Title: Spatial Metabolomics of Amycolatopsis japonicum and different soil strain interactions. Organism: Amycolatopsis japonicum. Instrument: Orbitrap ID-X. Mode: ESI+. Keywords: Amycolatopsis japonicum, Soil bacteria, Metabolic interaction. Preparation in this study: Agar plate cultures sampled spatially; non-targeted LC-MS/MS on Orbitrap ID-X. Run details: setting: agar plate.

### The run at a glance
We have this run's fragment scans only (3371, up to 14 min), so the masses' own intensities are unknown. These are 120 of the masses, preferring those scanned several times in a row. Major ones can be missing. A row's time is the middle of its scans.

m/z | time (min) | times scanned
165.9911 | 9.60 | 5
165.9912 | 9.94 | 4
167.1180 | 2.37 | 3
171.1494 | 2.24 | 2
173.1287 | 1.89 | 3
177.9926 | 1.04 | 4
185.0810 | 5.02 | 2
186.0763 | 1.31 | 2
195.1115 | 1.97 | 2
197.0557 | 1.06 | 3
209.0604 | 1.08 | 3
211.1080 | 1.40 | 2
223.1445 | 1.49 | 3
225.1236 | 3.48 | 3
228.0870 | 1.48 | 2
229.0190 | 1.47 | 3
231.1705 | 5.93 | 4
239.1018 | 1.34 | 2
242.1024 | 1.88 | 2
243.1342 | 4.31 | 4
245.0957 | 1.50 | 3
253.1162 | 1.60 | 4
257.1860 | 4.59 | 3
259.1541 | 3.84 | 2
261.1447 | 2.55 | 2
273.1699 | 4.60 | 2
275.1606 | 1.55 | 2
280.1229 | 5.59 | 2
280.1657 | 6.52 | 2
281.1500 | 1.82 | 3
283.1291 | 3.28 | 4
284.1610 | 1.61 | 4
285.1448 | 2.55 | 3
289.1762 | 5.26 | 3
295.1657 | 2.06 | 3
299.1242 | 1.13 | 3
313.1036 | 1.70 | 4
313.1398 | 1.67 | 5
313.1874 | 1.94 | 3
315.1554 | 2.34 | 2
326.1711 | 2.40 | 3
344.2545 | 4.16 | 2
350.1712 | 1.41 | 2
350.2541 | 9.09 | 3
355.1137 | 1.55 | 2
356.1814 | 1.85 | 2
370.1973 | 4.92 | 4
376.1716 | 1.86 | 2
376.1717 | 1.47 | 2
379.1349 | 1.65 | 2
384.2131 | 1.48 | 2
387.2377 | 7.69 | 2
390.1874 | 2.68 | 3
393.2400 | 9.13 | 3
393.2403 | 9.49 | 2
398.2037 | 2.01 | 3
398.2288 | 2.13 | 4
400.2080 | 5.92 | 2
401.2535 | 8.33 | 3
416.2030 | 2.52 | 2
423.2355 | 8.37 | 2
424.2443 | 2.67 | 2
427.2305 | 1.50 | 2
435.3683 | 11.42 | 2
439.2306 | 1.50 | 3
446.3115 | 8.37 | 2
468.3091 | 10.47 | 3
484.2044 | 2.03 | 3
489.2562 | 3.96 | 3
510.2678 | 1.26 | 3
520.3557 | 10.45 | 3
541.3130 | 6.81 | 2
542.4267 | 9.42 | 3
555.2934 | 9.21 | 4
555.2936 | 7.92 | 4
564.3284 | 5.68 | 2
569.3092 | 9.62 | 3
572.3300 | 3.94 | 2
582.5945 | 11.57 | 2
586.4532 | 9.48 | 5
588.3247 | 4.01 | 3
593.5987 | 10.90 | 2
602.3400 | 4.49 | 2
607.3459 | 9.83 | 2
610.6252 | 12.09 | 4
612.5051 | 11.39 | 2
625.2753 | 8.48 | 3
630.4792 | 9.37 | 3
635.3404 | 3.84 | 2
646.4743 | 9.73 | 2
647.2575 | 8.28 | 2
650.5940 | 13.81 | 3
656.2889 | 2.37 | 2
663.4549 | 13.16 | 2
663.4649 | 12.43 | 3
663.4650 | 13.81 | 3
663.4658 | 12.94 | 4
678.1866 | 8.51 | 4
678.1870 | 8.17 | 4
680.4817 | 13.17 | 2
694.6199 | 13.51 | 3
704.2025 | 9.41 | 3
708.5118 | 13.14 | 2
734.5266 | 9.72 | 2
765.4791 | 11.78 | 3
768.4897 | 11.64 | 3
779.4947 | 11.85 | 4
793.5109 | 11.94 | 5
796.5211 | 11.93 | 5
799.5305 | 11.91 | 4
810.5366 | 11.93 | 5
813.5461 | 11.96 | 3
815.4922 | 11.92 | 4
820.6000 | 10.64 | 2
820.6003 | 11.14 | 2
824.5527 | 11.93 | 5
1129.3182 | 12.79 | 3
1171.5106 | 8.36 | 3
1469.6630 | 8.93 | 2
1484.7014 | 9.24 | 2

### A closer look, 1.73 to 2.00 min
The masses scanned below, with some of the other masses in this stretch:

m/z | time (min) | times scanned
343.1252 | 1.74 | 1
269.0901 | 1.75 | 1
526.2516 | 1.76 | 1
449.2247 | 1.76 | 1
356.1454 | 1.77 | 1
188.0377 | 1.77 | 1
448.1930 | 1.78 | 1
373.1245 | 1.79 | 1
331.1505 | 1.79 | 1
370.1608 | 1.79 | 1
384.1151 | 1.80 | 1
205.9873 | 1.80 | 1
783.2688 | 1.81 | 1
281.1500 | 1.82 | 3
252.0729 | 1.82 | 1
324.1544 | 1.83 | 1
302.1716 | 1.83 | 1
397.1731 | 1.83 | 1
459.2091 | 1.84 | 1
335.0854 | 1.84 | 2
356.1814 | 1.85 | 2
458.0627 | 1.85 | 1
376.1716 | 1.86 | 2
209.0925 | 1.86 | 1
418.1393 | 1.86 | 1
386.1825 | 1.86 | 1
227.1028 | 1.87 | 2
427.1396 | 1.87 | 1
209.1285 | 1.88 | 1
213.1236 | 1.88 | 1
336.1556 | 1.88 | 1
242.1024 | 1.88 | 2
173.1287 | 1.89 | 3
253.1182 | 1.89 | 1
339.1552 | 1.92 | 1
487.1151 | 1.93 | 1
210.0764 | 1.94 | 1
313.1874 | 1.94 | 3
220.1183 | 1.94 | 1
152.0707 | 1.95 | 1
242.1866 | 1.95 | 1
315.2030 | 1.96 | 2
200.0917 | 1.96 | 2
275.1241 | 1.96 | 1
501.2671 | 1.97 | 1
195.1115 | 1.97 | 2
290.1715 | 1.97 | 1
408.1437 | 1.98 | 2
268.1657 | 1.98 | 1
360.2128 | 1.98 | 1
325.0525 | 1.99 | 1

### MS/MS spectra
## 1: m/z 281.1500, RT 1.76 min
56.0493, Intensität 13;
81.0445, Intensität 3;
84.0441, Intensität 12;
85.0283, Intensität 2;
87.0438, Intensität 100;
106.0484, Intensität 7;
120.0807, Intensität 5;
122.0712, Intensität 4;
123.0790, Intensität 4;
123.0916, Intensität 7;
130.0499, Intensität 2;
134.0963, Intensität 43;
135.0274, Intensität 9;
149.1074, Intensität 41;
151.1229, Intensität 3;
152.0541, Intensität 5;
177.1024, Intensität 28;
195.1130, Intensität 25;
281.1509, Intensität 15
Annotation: Losses from the precursor: C5H8O4 to 149.1074. [M+H]+ of C14H20N2O4; a weak lead is Val-Tyr, CC(C)C(N)C(=O)NC(Cc1ccc(O)cc1)C(=O)O or something close to it. This scan alone may not settle the call.
Chance of each structure for C14H20N2O4 [M+H]+: Val-Tyr, CC(C)C(N)C(=O)NC(Cc1ccc(O)cc1)C(=O)O 0.41 | not listed 0.59

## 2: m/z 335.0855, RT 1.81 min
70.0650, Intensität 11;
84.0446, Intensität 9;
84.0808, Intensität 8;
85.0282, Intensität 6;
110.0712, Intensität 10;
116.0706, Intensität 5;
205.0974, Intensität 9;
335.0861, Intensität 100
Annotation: Composition C13H16N2NaO7+; not identified further. Another ion of the same compound would help confirm this.

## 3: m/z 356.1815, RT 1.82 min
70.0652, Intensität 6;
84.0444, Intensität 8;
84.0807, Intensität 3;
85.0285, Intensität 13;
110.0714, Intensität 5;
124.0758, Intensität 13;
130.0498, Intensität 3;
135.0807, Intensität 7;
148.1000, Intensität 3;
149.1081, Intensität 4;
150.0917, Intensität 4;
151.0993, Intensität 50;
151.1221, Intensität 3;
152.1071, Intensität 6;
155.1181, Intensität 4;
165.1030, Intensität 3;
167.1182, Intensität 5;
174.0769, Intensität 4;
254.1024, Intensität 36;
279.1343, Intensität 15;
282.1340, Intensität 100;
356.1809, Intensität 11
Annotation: Low-mass fragments fit 152.1071 C9H14NO+, 135.0807 C9H11O+, 124.0758 C7H10NO+, 85.0285 C4H5O2+, 84.0444 C4H6NO+. Tentative formulas, best first: C16H26N3O6+ 0.46.

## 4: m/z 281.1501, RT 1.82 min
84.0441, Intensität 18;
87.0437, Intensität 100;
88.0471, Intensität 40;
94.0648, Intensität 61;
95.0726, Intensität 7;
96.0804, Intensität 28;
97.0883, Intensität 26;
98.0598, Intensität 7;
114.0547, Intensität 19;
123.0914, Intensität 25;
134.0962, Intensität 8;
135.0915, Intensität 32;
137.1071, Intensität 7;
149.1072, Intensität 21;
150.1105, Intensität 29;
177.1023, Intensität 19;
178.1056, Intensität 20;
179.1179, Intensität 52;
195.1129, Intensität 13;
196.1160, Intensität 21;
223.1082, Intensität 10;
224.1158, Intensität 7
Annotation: Losses from the precursor: C5H8O4 to 149.1072, C6H10O4 to 135.0915. [M+H]+ of C14H20N2O4; probably Val-Tyr, CC(C)C(N)C(=O)NC(Cc1ccc(O)cc1)C(=O)O or a near isomer. This scan alone may not settle the call.
Chance of each structure for C14H20N2O4 [M+H]+: Val-Tyr, CC(C)C(N)C(=O)NC(Cc1ccc(O)cc1)C(=O)O 0.46 | CCCC(N)C(=O)NC(Cc1ccc(O)cc1)C(=O)O 0.03 | not listed 0.51

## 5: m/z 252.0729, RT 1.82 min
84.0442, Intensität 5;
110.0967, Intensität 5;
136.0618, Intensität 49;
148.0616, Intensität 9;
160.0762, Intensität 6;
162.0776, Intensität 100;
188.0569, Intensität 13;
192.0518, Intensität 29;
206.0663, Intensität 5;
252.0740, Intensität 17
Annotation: Composition C9H10N5O4+; not identified further.

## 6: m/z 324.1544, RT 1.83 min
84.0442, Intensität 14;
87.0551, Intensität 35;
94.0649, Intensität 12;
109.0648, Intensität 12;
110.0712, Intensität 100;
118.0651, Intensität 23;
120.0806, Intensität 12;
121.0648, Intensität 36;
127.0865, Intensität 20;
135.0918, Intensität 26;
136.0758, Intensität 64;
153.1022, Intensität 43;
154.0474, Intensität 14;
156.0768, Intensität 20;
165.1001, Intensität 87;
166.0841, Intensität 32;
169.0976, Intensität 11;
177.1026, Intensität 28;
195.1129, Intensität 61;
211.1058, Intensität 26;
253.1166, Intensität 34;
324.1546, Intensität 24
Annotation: Ion formula probably C13H23N3NaO5+. This scan alone may not settle the call.
Chance of each structure for C13H23N3O5 [M+Na]+: (Ac)2-Lys-Ala, CC(=O)NCCCCC(NC(C)=O)C(=O)NC(C)C(=O)O 0.10 | not listed 0.90

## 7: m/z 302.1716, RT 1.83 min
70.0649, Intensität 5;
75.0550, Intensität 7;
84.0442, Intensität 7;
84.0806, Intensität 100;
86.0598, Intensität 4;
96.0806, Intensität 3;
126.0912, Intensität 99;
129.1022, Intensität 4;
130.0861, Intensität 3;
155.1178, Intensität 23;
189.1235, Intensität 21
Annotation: C13H24N3O5+; most likely C13H23N3O5 as [M+H]+. No structure assigned. Class: Carboxylic acids and derivatives.
Chance of each structure for C13H23N3O5 [M+H]+: CC(=O)NCCCCC(NC(=O)C(C)NC(C)=O)C(=O)O (in silico) 0.12 | not listed 0.88

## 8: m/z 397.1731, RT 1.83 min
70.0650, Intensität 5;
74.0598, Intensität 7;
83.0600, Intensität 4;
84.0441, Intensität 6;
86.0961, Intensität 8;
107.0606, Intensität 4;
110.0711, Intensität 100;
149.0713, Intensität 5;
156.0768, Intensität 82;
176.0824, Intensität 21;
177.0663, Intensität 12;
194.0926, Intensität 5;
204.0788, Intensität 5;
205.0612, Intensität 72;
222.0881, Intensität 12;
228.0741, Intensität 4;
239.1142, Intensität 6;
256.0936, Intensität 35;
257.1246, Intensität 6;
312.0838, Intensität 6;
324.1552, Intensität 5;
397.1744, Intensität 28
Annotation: Low-mass fragments fit 156.0768 C6H10N3O2+, 110.0711 C5H8N3+, 86.0961 C5H12N+, 84.0441 C4H6NO+, 74.0598 C3H8NO+. Commonly read as 110.0711 (histidine immonium), though other structures fit.

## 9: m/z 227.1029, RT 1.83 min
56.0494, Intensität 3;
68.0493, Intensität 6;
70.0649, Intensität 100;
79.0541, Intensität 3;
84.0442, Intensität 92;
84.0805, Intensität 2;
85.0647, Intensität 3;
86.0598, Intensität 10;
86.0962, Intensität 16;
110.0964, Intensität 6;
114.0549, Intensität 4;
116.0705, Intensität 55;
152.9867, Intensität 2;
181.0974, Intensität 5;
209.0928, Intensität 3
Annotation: Level 2: PyroGlu-Pro | C10H14N2O4 | [M+H]+ | N1(C(=O)C2CCC(=O)N2)CCCC1C(=O)O

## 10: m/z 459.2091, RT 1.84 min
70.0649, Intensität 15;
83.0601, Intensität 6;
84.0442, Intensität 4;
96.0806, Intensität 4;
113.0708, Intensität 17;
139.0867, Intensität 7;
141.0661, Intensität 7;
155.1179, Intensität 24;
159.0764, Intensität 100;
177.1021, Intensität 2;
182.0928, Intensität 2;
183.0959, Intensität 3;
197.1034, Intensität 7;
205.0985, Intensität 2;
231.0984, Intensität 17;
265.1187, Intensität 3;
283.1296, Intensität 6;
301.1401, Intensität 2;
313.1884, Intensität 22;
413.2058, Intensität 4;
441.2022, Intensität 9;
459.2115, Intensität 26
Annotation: Low-mass fragments fit 159.0764 C6H11N2O3+, 155.1179 C8H15N2O+, 139.0867 C7H11N2O+, 113.0708 C5H9N2O+, 70.0649 C4H8N+.

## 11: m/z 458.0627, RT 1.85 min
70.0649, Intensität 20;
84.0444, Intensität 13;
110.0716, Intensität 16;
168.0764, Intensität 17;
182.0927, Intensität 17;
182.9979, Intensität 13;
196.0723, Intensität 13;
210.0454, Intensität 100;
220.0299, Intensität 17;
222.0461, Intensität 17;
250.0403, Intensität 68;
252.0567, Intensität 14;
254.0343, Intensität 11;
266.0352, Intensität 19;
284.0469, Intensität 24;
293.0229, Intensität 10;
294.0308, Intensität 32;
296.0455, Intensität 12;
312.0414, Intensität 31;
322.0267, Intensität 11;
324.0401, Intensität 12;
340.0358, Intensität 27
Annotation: Low-mass fragments fit 168.0764 C7H10N3O2+, 84.0444 C4H6NO+, 70.0649 C4H8N+. Commonly read as 70.0649 (proline immonium), though other structures fit.

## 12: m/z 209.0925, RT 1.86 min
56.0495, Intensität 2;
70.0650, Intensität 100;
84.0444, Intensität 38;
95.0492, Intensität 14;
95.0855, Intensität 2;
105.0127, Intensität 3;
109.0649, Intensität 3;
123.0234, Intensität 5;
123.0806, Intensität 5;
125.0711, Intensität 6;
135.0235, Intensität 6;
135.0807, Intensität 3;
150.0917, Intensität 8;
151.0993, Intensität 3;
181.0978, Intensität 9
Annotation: Composition C10H13N2O3+; not identified further. May be an in-source fragment.

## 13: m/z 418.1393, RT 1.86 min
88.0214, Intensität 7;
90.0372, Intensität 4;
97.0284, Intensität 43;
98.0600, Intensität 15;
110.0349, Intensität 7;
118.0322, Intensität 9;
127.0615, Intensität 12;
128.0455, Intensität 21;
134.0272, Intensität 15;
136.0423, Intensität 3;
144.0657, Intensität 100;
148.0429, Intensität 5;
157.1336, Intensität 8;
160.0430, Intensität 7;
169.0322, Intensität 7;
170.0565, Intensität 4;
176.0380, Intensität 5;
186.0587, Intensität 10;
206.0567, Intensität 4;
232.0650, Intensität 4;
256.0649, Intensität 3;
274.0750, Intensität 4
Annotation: C15H24N5O7S+; most likely C15H23N5O7S as [M+H]+. No structure assigned.
Chance of each structure for C15H23N5O7S [M+H]+: CC(=O)NC(CCSCC1OC(n2cnc(C(N)=O)c2N)C(O)C1O)C(=O)O (in silico) 0.19 | not listed 0.81

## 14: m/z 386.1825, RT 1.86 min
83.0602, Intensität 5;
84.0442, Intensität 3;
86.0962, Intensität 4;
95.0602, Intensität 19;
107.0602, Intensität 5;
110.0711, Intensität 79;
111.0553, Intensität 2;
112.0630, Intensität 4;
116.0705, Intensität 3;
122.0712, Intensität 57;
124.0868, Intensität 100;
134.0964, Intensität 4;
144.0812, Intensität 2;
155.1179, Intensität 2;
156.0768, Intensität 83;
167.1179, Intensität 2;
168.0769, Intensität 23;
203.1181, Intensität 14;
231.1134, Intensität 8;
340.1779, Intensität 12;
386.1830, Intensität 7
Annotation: Ion formula probably C19H24N5O4+.

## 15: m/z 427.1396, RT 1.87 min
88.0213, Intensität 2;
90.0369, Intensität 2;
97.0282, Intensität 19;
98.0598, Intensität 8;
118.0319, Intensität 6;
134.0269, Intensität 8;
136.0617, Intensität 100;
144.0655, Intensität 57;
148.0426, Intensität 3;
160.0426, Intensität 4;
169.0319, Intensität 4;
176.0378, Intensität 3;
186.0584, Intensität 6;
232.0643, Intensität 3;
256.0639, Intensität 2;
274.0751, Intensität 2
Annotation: C16H23N6O6S+; most likely C16H22N6O6S as [M+H]+. No structure assigned.
Chance of each structure for C16H22N6O6S [M+H]+: CC(=O)NC(CCSCC1OC(n2cnc3c(N)ncnc32)C(O)C1O)C(=O)O (in silico) 0.21 | not listed 0.79

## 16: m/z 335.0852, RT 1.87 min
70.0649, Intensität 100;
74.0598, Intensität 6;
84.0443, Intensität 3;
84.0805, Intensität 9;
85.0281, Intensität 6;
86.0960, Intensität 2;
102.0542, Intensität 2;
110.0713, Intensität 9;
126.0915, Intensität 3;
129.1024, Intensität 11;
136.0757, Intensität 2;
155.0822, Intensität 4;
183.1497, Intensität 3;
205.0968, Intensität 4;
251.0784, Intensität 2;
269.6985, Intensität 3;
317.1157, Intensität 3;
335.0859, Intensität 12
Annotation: Composition C13H16N2NaO7+; not identified further. Another ion of the same compound would help confirm this.

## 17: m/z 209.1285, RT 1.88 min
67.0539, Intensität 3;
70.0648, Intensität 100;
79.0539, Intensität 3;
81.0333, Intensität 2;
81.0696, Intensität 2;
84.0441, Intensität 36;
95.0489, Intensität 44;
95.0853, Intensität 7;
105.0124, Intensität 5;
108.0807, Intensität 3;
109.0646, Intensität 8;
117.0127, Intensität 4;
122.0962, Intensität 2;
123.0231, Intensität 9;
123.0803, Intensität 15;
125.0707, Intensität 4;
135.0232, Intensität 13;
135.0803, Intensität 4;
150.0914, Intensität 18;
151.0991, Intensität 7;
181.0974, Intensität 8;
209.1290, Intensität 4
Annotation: Composition C11H17N2O2+; not identified further.

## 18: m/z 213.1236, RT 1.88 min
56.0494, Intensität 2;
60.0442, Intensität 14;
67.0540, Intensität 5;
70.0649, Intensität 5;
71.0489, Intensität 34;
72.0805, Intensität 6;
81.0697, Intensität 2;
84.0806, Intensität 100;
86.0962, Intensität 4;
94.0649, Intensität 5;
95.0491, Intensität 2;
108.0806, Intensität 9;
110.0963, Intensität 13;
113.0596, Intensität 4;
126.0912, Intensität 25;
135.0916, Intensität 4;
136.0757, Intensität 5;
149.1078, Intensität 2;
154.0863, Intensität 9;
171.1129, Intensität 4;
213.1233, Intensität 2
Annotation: C10H17N2O3+; most likely C10H16N2O3 as [M+H]+. No structure assigned.

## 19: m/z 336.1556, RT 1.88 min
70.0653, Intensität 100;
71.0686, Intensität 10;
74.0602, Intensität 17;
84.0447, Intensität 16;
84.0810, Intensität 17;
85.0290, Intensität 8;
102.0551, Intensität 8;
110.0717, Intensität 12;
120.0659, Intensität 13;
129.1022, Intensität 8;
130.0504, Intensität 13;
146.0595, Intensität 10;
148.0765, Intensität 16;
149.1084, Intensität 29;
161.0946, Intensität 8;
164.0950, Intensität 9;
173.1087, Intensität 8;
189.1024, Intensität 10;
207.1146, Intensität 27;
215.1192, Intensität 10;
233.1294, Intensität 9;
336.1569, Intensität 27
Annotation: C16H22N3O5+; most likely C16H21N3O5 as [M+H]+. No structure assigned. This scan alone may not settle the call.

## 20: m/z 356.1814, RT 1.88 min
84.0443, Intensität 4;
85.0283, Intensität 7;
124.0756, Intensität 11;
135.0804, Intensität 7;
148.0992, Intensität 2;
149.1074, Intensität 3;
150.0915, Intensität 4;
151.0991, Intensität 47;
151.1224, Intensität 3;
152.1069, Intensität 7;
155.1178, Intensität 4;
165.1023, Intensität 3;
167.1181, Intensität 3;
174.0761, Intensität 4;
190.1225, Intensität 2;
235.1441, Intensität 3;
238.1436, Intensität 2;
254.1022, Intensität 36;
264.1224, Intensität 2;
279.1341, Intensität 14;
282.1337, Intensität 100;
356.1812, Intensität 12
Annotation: Low-mass fragments fit 152.1069 C9H14NO+, 135.0804 C9H11O+, 124.0756 C7H10NO+, 85.0283 C4H5O2+. Tentative formulas, best first: C16H26N3O6+ 0.82. The first would be C16H25N3O6 as [M+H]+.

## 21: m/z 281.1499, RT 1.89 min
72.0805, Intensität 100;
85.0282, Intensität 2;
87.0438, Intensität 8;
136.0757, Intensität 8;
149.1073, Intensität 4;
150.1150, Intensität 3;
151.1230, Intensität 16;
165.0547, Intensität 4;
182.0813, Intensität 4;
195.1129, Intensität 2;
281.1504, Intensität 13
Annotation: Formula C14H20N2O4, ion [M+H]+. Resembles Val-Tyr (CC(C)C(N)C(=O)NC(Cc1ccc(O)cc1)C(=O)O) but not peak for peak; possibly an isomer.

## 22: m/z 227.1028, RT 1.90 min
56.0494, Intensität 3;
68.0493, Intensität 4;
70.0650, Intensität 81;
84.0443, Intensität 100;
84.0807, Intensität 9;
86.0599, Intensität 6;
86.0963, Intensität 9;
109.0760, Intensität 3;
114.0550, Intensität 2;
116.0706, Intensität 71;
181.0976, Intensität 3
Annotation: [M+H]+, C10H14N2O4, O=C1CCC(C(=O)N2CCCC2C(=O)O)N1, PyroGlu-Pro [level 2]

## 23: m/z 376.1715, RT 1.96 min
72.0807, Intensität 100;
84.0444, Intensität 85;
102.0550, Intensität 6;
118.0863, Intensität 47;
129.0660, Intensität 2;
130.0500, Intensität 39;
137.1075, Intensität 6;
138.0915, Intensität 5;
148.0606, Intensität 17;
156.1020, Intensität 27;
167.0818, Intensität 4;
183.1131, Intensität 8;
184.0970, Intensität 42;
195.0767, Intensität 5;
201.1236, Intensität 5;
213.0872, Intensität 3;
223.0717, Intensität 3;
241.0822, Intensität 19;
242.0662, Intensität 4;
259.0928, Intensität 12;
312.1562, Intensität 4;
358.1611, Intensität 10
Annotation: C15H26N3O8+; most likely C15H25N3O8 as [M+H]+. No structure assigned.
Chance of each structure for C15H25N3O8 [M+H]+: Glu-Glu-Val, CC(C)C(NC(=O)C(CCC(=O)O)NC(=O)C(N)CCC(=O)O)C(=O)O 0.06 | CC(C)C(NC(=O)CCC(N)C(=O)NC(CCC(=O)O)C(=O)O)C(=O)O (in silico) 0.05 | not listed 0.89

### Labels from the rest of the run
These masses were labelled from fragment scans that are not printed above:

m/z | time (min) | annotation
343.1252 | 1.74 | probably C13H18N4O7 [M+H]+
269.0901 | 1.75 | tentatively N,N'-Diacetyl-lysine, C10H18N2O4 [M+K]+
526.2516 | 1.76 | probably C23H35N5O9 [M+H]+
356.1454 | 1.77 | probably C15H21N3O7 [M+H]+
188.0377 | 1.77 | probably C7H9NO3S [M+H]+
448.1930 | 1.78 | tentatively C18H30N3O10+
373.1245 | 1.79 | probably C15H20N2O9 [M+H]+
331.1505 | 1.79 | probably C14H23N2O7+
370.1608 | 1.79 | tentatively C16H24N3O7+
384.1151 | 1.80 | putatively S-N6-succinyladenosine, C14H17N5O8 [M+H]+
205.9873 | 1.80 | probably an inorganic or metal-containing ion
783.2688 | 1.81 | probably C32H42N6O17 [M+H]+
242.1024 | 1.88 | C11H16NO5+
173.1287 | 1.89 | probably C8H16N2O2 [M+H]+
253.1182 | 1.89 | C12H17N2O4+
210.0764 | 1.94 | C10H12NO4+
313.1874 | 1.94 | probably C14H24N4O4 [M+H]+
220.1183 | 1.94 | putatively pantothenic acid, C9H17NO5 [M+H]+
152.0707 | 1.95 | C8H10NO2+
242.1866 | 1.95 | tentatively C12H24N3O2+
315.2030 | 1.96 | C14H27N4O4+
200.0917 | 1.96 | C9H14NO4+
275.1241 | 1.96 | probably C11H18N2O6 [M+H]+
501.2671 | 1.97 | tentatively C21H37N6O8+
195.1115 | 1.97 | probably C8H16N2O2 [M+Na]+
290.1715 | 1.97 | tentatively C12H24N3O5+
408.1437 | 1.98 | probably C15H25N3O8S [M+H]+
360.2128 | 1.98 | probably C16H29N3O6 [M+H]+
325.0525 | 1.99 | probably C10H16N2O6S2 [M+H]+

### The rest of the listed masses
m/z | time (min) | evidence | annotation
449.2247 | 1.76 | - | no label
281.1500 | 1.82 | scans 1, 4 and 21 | likely Val-Tyr or an isomer, C14H20N2O4 [M+H]+
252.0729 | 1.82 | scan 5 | C9H10N5O4+
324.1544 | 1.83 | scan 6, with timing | probably [M+Na]+ of the molecule that gives 302.1716 (C13H23N3O5)
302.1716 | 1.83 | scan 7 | probably C13H23N3O5 [M+H]+
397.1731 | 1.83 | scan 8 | no label
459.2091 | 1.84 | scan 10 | no label
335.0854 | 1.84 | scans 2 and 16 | probably C13H16N2NaO7+
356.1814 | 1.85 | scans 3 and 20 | no label
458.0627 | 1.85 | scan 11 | no label
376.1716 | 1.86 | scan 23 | probably C15H25N3O8 [M+H]+
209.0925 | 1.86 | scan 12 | C10H13N2O3+
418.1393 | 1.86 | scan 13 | probably C15H23N5O7S [M+H]+
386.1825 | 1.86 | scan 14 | tentatively C19H24N5O4+
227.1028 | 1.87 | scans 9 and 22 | putatively PyroGlu-Pro, C10H14N2O4 [M+H]+
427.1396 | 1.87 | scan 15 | probably C16H22N6O6S [M+H]+
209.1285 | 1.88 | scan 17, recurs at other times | C11H17N2O2+ (perhaps background, or a peak's tail)
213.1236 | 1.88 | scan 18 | probably C10H16N2O3 [M+H]+
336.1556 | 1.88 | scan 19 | probably C16H21N3O5 [M+H]+
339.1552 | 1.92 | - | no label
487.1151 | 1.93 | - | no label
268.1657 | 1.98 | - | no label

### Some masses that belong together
- At 1.83 min, 2 masses probably come from one molecule, C13H23N3O5: 302.1716 [M+H]+ and 324.1544 [M+Na]+.